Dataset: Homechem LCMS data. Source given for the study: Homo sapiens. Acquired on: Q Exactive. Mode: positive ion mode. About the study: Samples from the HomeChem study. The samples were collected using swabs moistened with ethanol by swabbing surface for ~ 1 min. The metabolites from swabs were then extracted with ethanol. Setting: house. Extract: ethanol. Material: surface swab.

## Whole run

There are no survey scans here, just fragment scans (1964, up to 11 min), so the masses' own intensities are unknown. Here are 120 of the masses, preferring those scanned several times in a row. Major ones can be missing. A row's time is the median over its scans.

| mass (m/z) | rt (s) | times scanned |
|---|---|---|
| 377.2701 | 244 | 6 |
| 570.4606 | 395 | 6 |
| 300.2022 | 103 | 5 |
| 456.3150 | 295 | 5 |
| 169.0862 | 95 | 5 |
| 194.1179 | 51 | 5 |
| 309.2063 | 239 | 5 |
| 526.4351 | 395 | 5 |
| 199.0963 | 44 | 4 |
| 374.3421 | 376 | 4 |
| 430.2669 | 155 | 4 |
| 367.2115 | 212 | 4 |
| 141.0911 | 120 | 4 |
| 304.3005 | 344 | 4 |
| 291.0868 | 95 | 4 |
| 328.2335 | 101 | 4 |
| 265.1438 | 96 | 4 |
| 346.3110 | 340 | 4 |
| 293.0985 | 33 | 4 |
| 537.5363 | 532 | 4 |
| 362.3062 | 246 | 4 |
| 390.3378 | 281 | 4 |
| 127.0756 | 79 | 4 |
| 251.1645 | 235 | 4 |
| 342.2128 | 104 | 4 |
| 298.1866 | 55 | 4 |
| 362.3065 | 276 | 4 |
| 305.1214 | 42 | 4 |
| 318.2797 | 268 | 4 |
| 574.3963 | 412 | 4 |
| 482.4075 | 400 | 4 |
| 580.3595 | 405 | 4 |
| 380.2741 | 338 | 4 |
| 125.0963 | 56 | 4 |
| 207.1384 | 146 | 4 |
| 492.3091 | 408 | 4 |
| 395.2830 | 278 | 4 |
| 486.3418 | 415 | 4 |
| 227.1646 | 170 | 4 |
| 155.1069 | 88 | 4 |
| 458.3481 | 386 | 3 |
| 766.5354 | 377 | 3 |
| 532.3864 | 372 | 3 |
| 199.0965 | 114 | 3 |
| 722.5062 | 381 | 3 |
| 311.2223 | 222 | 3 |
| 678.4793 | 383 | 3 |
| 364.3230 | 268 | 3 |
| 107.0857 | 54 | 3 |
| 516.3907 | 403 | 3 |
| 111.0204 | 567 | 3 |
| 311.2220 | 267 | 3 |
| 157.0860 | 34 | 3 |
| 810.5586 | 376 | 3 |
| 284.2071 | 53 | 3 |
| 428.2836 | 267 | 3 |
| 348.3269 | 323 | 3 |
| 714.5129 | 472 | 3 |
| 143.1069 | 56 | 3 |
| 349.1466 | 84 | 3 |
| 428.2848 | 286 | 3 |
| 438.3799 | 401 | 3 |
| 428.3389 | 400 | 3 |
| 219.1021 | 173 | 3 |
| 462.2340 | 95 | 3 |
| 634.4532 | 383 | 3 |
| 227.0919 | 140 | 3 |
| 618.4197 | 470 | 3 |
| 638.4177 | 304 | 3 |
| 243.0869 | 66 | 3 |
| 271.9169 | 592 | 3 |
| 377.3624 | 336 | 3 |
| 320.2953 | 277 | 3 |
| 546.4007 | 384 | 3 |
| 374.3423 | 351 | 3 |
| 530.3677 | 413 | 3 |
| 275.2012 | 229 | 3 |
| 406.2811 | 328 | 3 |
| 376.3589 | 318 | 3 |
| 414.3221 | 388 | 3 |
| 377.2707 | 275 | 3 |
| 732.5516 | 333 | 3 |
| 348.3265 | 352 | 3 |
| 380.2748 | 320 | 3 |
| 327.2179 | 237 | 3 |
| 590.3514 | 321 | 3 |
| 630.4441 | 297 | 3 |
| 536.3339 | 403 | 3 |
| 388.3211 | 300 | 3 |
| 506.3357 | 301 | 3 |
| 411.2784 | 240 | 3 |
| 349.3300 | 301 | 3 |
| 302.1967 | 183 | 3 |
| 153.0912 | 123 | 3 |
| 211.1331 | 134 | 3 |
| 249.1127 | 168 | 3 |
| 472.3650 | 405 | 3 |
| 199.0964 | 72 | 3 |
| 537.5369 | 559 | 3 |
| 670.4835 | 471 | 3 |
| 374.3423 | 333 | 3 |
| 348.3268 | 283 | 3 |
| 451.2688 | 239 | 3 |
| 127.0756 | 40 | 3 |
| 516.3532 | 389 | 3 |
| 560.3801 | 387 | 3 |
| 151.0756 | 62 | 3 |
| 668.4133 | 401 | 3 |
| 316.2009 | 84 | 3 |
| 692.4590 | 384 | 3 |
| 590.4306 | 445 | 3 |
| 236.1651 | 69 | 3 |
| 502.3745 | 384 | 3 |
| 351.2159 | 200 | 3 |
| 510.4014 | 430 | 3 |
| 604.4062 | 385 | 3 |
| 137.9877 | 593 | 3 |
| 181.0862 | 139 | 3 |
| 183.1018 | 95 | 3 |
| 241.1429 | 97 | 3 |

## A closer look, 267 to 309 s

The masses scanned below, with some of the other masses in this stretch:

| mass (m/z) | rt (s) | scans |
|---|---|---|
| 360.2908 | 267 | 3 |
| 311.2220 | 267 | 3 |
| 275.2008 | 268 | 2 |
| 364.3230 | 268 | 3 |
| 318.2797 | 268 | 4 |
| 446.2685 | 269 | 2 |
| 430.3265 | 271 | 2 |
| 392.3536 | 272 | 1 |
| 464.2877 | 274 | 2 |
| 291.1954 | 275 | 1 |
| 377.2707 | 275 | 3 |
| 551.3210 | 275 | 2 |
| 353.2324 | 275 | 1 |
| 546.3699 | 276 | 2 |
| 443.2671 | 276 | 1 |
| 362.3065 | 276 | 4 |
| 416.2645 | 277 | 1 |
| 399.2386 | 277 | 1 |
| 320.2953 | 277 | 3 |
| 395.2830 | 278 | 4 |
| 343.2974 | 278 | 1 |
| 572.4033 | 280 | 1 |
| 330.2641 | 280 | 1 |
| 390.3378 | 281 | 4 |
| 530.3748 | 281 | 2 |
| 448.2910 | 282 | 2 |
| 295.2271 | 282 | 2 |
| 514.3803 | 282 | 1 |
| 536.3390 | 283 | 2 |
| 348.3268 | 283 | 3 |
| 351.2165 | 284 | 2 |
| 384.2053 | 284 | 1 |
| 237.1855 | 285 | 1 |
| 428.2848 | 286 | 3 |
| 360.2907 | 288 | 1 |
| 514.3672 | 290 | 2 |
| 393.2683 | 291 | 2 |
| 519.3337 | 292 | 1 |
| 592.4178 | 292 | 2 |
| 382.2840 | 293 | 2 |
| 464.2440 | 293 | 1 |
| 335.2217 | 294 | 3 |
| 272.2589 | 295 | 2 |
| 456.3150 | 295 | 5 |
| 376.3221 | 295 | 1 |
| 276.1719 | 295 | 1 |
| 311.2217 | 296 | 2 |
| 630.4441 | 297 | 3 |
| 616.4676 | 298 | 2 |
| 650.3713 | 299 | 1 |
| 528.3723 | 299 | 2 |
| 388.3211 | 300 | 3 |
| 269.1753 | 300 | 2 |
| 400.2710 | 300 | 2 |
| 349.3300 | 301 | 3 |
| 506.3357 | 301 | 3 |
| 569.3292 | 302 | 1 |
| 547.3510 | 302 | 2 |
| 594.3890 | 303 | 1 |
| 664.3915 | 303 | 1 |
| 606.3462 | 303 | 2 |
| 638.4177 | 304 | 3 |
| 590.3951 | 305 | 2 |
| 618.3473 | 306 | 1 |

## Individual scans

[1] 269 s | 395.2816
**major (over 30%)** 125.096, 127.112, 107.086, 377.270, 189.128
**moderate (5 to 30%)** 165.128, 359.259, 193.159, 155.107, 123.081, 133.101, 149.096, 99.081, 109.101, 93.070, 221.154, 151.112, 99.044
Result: Composition C23H39O5+; not identified further.
Assigned peaks:
- 377.270 C23H37O4+ (loss of H2O)
- 359.259 C23H35O3+ (loss of 2 H2O)
- 221.154 C14H21O2+
- 193.159 C13H21O+
- 189.128 C13H17O+
- 165.128 C11H17O+
- 155.107 C9H15O2+
- 151.112 C10H15O+
- 149.096 C10H13O+
- 133.101 C10H13+
- 127.112 C8H15O+
- 125.096 C8H13O+
- 123.081 C8H11O+
- 109.101 C8H13+
- 107.086 C8H11+
- 99.081 C6H11O+
- 99.044 C5H7O2+
- 93.070 C7H9+

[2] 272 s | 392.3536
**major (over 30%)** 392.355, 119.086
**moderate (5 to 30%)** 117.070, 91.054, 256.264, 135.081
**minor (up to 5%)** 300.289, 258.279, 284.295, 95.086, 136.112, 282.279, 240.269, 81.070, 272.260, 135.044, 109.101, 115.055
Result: Ion formula probably C25H46NO2+.
Assigned peaks:
- 392.355 C25H46NO2+ precursor
- 300.289 C18H38NO2+ (loss of C7H8)
- 284.295 C18H38NO+
- 282.279 C18H36NO+
- 272.260 C16H34NO2+
- 258.279 C16H36NO+
- 256.264 C16H34NO+
- 240.269 C16H34N+
- 136.112 C9H14N+
- 135.081 C9H11O+
- 135.044 C8H7O2+
- 119.086 C9H11+
- 117.070 C9H9+
- 115.055 C9H7+
- 109.101 C8H13+
- 95.086 C7H11+
- 91.054 C7H7+
- 81.070 C6H9+

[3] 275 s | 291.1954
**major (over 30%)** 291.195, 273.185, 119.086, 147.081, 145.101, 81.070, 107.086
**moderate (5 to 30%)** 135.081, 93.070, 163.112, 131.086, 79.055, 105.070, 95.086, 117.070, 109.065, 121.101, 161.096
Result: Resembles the [M+H]+ spectrum of 8-[3-oxo-2-[(E)-pent-2-enyl]cyclopenten-1-yl]octanoic acid (CCC=CCC1=C(CCCCCCCC(=O)O)CCC1=O, m/z 293.2111); the precursor differs by -H2. Ion C18H27O3+, neutral C18H26O3. Reads as two fewer hydrogens (one more ring or double bond). The scaffold is a hypothesis.
Assigned peaks:
- 291.195 C18H27O3+ precursor
- 273.185 C18H25O2+ (loss of H2O)
- 163.112 C11H15O+
- 161.096 C11H13O+
- 147.081 C10H11O+
- 145.101 C11H13+
- 135.081 C9H11O+
- 131.086 C10H11+
- 121.101 C9H13+
- 119.086 C9H11+
- 117.070 C9H9+
- 109.065 C7H9O+
- 107.086 C8H11+
- 105.070 C8H9+
- 95.086 C7H11+
- 93.070 C7H9+
- 81.070 C6H9+
- 79.055 C6H7+

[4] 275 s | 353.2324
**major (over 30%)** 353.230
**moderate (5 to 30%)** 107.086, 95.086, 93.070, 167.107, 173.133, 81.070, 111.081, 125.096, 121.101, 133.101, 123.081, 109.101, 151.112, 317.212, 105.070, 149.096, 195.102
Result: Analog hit: FA 18:2;O3 | [M+H-H2O]+ | delta +42.0106 | +C2H2O. Ion formula C20H33O5+. The link is tentative.
Assigned peaks:
- 353.230 C20H33O5+ precursor
- 317.212 C20H29O3+ (loss of 2 H2O)
- 173.133 C13H17+
- 167.107 C10H15O2+
- 151.112 C10H15O+
- 149.096 C10H13O+
- 133.101 C10H13+
- 125.096 C8H13O+
- 123.081 C8H11O+
- 121.101 C9H13+
- 111.081 C7H11O+
- 109.101 C8H13+
- 107.086 C8H11+
- 105.070 C8H9+
- 95.086 C7H11+
- 93.070 C7H9+
- 81.070 C6H9+

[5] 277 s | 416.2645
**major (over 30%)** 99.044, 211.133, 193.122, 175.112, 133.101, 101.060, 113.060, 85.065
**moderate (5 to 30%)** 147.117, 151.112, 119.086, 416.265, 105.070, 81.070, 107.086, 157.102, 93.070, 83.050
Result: Ion C21H38NO7+, likely [M+NH4]+ of C21H34O7; structure open.
Assigned peaks:
- 416.265 C21H38NO7+ precursor
- 211.133 C12H19O3+
- 193.122 C12H17O2+
- 175.112 C12H15O+
- 157.102 C12H13+
- 151.112 C10H15O+
- 147.117 C11H15+
- 133.101 C10H13+
- 119.086 C9H11+
- 113.060 C6H9O2+
- 107.086 C8H11+
- 105.070 C8H9+
- 101.060 C5H9O2+
- 99.044 C5H7O2+
- 93.070 C7H9+
- 85.065 C5H9O+
- 83.050 C5H7O+
- 81.070 C6H9+

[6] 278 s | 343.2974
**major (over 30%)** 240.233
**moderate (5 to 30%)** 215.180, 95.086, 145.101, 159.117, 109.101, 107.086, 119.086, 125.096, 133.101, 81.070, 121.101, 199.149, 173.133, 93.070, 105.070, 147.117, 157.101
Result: Ion formula probably C19H39N2O3+. Likely class: Carboxylic acids and derivatives.
Assigned peaks:
- 240.233 C15H30NO+
- 215.180 C16H23+
- 173.133 C13H17+
- 159.117 C12H15+
- 157.101 C12H13+
- 147.117 C11H15+
- 145.101 C11H13+
- 133.101 C10H13+
- 125.096 C8H13O+
- 121.101 C9H13+
- 119.086 C9H11+
- 109.101 C8H13+
- 107.086 C8H11+
- 105.070 C8H9+
- 95.086 C7H11+
- 93.070 C7H9+
- 81.070 C6H9+

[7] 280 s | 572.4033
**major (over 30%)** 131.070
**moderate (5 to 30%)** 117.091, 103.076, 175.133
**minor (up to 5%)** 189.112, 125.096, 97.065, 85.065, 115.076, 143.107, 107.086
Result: Ion C27H58NO11+, likely [M+NH4]+ of C27H54O11; structure open. Likely class: Organooxygen compounds.
Assigned peaks:
- 175.133 C9H19O3+
- 131.070 C6H11O3+
- 117.091 C6H13O2+
- 103.076 C5H11O2+
Structure candidates for C27H54O11 [M+NH4]+, most likely first:
- CC(O)COC(C)COC(C)COC(C)COC(C)COC(C)COC(C)COC(C)COC(C)C(=O)O (in silico) 21%
- CC(O)COC(C)COC(C)COC(C)C(=O)OC(C)COC(C)COC(C)COC(C)COC(C)CO 6%
- CC(O)COC(C)COC(C)COC(C)COC(C)COC(C)COC(C)COC(C)COCCC(=O)O 4%
- none of these 69%

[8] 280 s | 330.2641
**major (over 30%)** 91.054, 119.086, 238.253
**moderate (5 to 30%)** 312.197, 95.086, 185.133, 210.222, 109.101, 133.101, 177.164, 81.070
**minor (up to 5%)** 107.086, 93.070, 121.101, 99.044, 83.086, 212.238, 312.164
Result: Composition C18H36NO4+; not identified further.
Assigned peaks:
- 238.253 C16H32N+ (loss of C2H4O4)
- 210.222 C14H28N+
- 177.164 C13H21+
- 133.101 C10H13+
- 121.101 C9H13+
- 119.086 C9H11+
- 109.101 C8H13+
- 107.086 C8H11+
- 95.086 C7H11+
- 93.070 C7H9+
- 91.054 C7H7+
- 81.070 C6H9+

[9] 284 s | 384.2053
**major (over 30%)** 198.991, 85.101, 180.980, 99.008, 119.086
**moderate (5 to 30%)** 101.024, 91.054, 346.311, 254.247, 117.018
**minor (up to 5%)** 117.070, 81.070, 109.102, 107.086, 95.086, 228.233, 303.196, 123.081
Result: Ion C16H34NO7S+, likely [M+NH4]+ of C16H30O7S; structure open. Likely class: Fatty Acyls.
Assigned peaks:
- 198.991 C4H7O7S+
- 180.980 C4H5O6S+
- 119.086 C9H11+
- 117.070 C9H9+
- 117.018 C4H5O4+
- 109.102 C8H13+
- 107.086 C8H11+
- 101.024 C4H5O3+
- 99.008 C4H3O3+
- 91.054 C7H7+
- 85.101 C6H13+
- 81.070 C6H9+
Structure candidates for C16H30O7S [M+NH4]+, most likely first:
- 1,4-di(hexan-2-yloxy)-1,4-dioxobutane-2-sulfonic acid, CCCCC(C)OC(=O)CC(C(=O)OC(C)CCCC)S(=O)(=O)O 6%
- CC(C)CC(C)OC(=O)CC(C(=O)OC(C)CC(C)C)S(=O)(=O)O 5%
- 1,4-bis(2-ethylbutoxy)-1,4-dioxobutane-2-sulfonic acid, CCC(CC)COC(=O)CC(C(=O)OCC(CC)CC)S(=O)(=O)O 4%
- 1,4-dihexoxy-1,4-dioxobutane-2-sulfonic acid, CCCCCCOC(=O)CC(C(=O)OCCCCCC)S(=O)(=O)O 3%
- CC(OC(=O)CC(C(=O)OC(C)C(C)(C)C)S(=O)(=O)O)C(C)(C)C 3%
- none of these 79%

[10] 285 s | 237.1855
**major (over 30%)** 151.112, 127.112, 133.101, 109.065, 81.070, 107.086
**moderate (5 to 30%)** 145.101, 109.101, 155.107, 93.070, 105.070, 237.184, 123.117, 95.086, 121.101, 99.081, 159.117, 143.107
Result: Composition C15H25O2+; not identified further.
Assigned peaks:
- 237.184 C15H25O2+ precursor
- 159.117 C12H15+
- 155.107 C9H15O2+ (loss of C6H10)
- 151.112 C10H15O+ (loss of C5H10O)
- 143.107 C8H15O2+ (loss of C7H10)
- 133.101 C10H13+
- 127.112 C8H15O+
- 123.117 C9H15+
- 121.101 C9H13+
- 109.101 C8H13+
- 109.065 C7H9O+
- 107.086 C8H11+
- 105.070 C8H9+
- 99.081 C6H11O+
- 95.086 C7H11+
- 93.070 C7H9+
- 81.070 C6H9+

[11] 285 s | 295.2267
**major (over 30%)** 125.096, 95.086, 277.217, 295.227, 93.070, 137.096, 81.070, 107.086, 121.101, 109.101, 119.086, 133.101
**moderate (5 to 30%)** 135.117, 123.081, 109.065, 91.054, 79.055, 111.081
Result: Composition C18H31O3+; not identified further.
Assigned peaks:
- 295.227 C18H31O3+ precursor
- 277.217 C18H29O2+ (loss of H2O)
- 137.096 C9H13O+
- 135.117 C10H15+
- 133.101 C10H13+
- 125.096 C8H13O+
- 123.081 C8H11O+
- 121.101 C9H13+
- 119.086 C9H11+
- 111.081 C7H11O+
- 109.101 C8H13+
- 109.065 C7H9O+
- 107.086 C8H11+
- 95.086 C7H11+
- 93.070 C7H9+
- 91.054 C7H7+
- 81.070 C6H9+
- 79.055 C6H7+

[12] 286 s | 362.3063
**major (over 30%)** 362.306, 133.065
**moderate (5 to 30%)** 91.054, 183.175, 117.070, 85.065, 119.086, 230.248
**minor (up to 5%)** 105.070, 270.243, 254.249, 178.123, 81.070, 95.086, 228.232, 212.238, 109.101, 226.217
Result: Ion formula probably C23H40NO2+.
Assigned peaks:
- 362.306 C23H40NO2+ precursor
- 270.243 C16H32NO2+ (loss of C7H8)
- 254.249 C16H32NO+
- 230.248 C14H32NO+
- 183.175 C12H23O+
- 133.065 C9H9O+
- 119.086 C9H11+
- 117.070 C9H9+
- 105.070 C8H9+
- 91.054 C7H7+
- 85.065 C5H9O+

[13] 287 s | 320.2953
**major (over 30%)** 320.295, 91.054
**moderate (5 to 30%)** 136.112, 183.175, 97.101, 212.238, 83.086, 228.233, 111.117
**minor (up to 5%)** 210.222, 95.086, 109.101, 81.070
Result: Ion C21H38NO+, likely [M]+ of C21H38NO; structure open. Likely class: Benzene and substituted derivatives.
Assigned peaks:
- 320.295 C21H38NO+ precursor
- 228.233 C14H30NO+ (loss of C7H8)
- 212.238 C14H30N+
- 183.175 C12H23O+
- 136.112 C9H14N+
- 111.117 C8H15+
- 97.101 C7H13+
- 91.054 C7H7+
- 83.086 C6H11+

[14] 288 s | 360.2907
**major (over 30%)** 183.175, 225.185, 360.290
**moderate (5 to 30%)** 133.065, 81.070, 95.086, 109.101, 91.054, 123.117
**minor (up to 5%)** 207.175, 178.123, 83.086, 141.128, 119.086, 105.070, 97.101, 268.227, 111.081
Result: Ion formula probably C23H38NO2+.
Assigned peaks:
- 360.290 C23H38NO2+ precursor
- 225.185 C14H25O2+
- 207.175 C14H23O+
- 183.175 C12H23O+
- 133.065 C9H9O+
- 123.117 C9H15+
- 109.101 C8H13+
- 95.086 C7H11+
- 91.054 C7H7+
- 81.070 C6H9+

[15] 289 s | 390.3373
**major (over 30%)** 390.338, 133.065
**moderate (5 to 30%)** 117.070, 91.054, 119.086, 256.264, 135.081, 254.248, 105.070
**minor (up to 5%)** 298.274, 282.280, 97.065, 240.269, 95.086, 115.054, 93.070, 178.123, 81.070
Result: Ion formula probably C25H44NO2+.
Assigned peaks:
- 390.338 C25H44NO2+ precursor
- 298.274 C18H36NO2+ (loss of C7H8)
- 282.280 C18H36NO+
- 256.264 C16H34NO+
- 254.248 C16H32NO+
- 240.269 C16H34N+
- 178.123 C11H16NO+
- 135.081 C9H11O+
- 133.065 C9H9O+
- 119.086 C9H11+
- 117.070 C9H9+
- 115.054 C9H7+
- 105.070 C8H9+
- 97.065 C6H9O+
- 95.086 C7H11+
- 93.070 C7H9+
- 91.054 C7H7+
- 81.070 C6H9+

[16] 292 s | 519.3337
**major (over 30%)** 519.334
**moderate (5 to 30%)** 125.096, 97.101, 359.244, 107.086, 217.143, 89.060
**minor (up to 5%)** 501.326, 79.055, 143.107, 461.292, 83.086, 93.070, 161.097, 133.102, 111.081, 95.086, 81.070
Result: Level 4: C30H46O7 | [M+H]+.
Assigned peaks:
- 519.334 C30H47O7+ precursor
- 461.292 C27H41O6+ (loss of C3H6O)
- 359.244 C19H35O6+
- 217.143 C11H21O4+
- 161.097 C11H13O+
- 143.107 C8H15O2+
- 133.102 C10H13+
- 125.096 C8H13O+
- 111.081 C7H11O+
- 107.086 C8H11+
- 97.101 C7H13+
- 95.086 C7H11+
- 93.070 C7H9+
- 83.086 C6H11+
- 81.070 C6H9+
- 79.055 C6H7+

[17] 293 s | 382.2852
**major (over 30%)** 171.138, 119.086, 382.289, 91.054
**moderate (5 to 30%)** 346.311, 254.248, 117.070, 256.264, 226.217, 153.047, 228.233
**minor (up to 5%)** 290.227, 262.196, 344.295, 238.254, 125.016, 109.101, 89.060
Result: Small ions: 171.138 C10H19O2+, 119.086 C9H11+, 117.070 C9H9+, 91.054 C7H7+. Possible markers: 91.054 (benzyl or tropylium). No confident formula. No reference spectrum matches.

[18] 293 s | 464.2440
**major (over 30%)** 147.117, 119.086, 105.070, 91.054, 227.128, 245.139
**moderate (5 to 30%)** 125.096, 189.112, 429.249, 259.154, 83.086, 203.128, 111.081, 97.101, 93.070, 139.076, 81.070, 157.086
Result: Tentative formulas, best first: C28H34NO5+, score 0.84. If C28H34NO5+: assigned product ions: 259.154 C13H23O5+, 245.139 C12H21O5+, 227.128 C12H19O4+, 203.128 C10H19O4+, 189.112 C9H17O4+, 157.086 C8H13O3+, 147.117 C11H15+, 139.076 C8H11O2+, 125.096 C8H13O+, 119.086 C9H11+, 111.081 C7H11O+, 105.070 C8H9+, 97.101 C7H13+, 93.070 C7H9+, 91.054 C7H7+, 83.086 C6H11+, 81.070 C6H9+. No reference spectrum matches.

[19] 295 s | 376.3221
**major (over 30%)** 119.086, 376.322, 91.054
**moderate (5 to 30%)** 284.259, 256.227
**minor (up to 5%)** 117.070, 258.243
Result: Ion C24H42NO2+, likely [M]+ of C24H42NO2; structure open.
Assigned peaks:
- 376.322 C24H42NO2+ precursor
- 284.259 C17H34NO2+ (loss of C7H8)
- 256.227 C15H30NO2+
- 119.086 C9H11+
- 91.054 C7H7+
Structure candidates for C24H42NO2 [M]+, most likely first:
- CCc1ccc(C[N+](C)(C)CCCCCCCCCCCCC(=O)O)cc1 (in silico) 13%
- none of these 87%

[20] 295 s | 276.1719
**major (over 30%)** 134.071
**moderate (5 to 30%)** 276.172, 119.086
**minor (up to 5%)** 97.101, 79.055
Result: Ion C15H22N3O2+, likely [M+H]+ of C15H21N3O2; structure open.
Assigned peaks:
- 276.172 C15H22N3O2+ precursor
- 134.071 C7H8N3+
- 119.086 C9H11+

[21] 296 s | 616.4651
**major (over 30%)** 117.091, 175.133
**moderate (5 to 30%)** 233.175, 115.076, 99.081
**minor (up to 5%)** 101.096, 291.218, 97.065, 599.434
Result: PPG (10), CC(O)COC(C)COC(C)COC(C)COC(C)COC(C)COC(C)COC(C)COC(C)COC(C)CO or a close isomer (C30H62O11, [M+NH4]+). Likely class: Organooxygen compounds.
Assigned peaks:
- 233.175 C12H25O4+
- 175.133 C9H19O3+
- 117.091 C6H13O2+
- 115.076 C6H11O2+
- 99.081 C6H11O+
Structure candidates for C30H62O11 [M+NH4]+, most likely first:
- PPG (10), CC(O)COC(C)COC(C)COC(C)COC(C)COC(C)COC(C)COC(C)COC(C)COC(C)CO 48%
- CC(O)COC(C)COC(C)COC(C)COC(C)COCC(C)OCC(C)OCC(C)OCC(C)OCC(C)O 10%
- none of these 42%

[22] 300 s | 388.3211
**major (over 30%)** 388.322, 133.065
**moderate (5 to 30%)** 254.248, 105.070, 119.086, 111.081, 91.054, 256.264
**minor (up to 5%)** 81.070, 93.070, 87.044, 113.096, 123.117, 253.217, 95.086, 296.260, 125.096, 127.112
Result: Composition C25H42NO2+; not identified further.
Assigned peaks:
- 388.322 C25H42NO2+ precursor
- 256.264 C16H34NO+
- 254.248 C16H32NO+
- 133.065 C9H9O+
- 119.086 C9H11+
- 111.081 C7H11O+
- 105.070 C8H9+
- 93.070 C7H9+
- 91.054 C7H7+
- 81.070 C6H9+

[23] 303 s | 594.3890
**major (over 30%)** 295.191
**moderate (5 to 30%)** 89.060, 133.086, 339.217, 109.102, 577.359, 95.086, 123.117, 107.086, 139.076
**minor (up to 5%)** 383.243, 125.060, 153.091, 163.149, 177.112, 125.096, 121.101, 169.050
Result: Small ions: 133.086 C6H13O3+, 123.117 C9H15+, 109.102 C8H13+, 107.086 C8H11+, 95.086 C7H11+, 89.060 C4H9O2+. Possible markers: 133.086 (polyethylene glycol unit), 89.060 (polyethylene glycol unit). No confident formula. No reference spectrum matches.

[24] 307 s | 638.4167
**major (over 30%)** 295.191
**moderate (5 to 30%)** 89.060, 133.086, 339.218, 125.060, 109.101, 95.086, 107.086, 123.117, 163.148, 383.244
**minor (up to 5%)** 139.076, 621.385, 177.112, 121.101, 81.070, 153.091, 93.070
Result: Small ions: 163.148 C12H19+, 133.086 C6H13O3+, 125.060 C7H9O2+, 123.117 C9H15+, 109.101 C8H13+, 107.086 C8H11+, 95.086 C7H11+, 89.060 C4H9O2+. Possible markers: 133.086 (polyethylene glycol unit), 89.060 (polyethylene glycol unit). Tentative formulas, best first: C35H61NO7P+, score 0.08. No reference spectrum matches.

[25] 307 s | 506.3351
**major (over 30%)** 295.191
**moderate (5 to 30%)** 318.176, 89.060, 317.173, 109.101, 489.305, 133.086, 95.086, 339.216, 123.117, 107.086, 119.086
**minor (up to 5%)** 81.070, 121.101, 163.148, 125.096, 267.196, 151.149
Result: Small ions: 133.086 C6H13O3+, 123.117 C9H15+, 119.086 C9H11+, 109.101 C8H13+, 107.086 C8H11+, 95.086 C7H11+, 89.060 C4H9O2+. No confident formula. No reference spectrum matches.

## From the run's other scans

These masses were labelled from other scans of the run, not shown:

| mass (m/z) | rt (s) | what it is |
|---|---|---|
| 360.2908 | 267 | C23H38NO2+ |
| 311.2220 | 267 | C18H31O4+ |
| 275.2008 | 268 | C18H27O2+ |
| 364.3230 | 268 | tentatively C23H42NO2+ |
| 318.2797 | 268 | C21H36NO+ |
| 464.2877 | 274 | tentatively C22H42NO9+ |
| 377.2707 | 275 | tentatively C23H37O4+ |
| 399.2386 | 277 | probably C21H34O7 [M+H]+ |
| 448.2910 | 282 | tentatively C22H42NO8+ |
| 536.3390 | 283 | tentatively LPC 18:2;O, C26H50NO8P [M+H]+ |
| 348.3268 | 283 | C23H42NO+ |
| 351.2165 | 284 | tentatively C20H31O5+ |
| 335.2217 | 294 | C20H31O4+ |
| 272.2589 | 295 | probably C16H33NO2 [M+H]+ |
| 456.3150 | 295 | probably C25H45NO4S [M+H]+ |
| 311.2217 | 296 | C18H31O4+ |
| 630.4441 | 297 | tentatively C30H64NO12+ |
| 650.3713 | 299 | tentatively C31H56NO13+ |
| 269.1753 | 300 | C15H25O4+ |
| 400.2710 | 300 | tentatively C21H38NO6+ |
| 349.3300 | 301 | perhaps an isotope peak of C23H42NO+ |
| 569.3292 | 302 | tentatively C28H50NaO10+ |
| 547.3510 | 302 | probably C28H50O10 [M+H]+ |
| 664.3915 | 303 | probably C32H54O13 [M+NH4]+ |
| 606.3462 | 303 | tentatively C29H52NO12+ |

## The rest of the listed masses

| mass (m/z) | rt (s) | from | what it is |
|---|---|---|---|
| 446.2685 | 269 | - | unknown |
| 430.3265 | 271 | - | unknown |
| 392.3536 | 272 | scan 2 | tentatively C25H46NO2+ |
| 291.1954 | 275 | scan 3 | probably C18H26O3 [M+H]+ |
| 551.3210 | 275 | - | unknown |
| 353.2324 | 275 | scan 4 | C20H33O5+ |
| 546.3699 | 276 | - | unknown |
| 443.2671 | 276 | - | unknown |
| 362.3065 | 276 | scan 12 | tentatively C23H40NO2+ |
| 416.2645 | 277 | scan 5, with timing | probably [M+NH4]+ of the molecule that gives 399.2386 (C21H34O7) |
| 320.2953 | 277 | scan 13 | probably C21H38NO [M]+ |
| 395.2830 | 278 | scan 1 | C23H39O5+ |
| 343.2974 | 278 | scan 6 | tentatively C19H39N2O3+ |
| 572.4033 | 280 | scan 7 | probably C27H54O11 [M+NH4]+ |
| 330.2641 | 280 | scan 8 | C18H36NO4+ |
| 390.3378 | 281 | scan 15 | tentatively C25H44NO2+ |
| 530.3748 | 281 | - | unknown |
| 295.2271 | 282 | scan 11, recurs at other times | C18H31O3+ (perhaps background, or a peak's tail) |
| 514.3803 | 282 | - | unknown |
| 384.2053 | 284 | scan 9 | probably C16H30O7S [M+NH4]+ |
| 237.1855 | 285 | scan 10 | C15H25O2+ |
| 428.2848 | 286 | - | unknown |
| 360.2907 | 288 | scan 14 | tentatively C23H38NO2+ |
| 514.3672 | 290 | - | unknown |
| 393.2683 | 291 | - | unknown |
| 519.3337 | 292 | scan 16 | probably C30H46O7 [M+H]+ |
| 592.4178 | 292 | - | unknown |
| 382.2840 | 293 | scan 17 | unknown |
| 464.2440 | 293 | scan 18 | unknown |
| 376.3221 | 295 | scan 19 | probably C24H42NO2 [M]+ |
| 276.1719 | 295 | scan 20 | probably C15H21N3O2 [M+H]+ |
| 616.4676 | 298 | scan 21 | PPG (10) or an isomer, C30H62O11 [M+NH4]+, usually a lab contaminant |
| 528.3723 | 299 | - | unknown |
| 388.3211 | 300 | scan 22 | C25H42NO2+ |
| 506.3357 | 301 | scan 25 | unknown |
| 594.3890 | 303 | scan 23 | unknown |
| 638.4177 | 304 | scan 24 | unknown |
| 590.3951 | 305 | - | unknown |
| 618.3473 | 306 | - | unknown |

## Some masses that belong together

- At 277 s, 2 masses probably come from one molecule, C21H34O7: 399.2386 [M+H]+ and 416.2645 [M+NH4]+.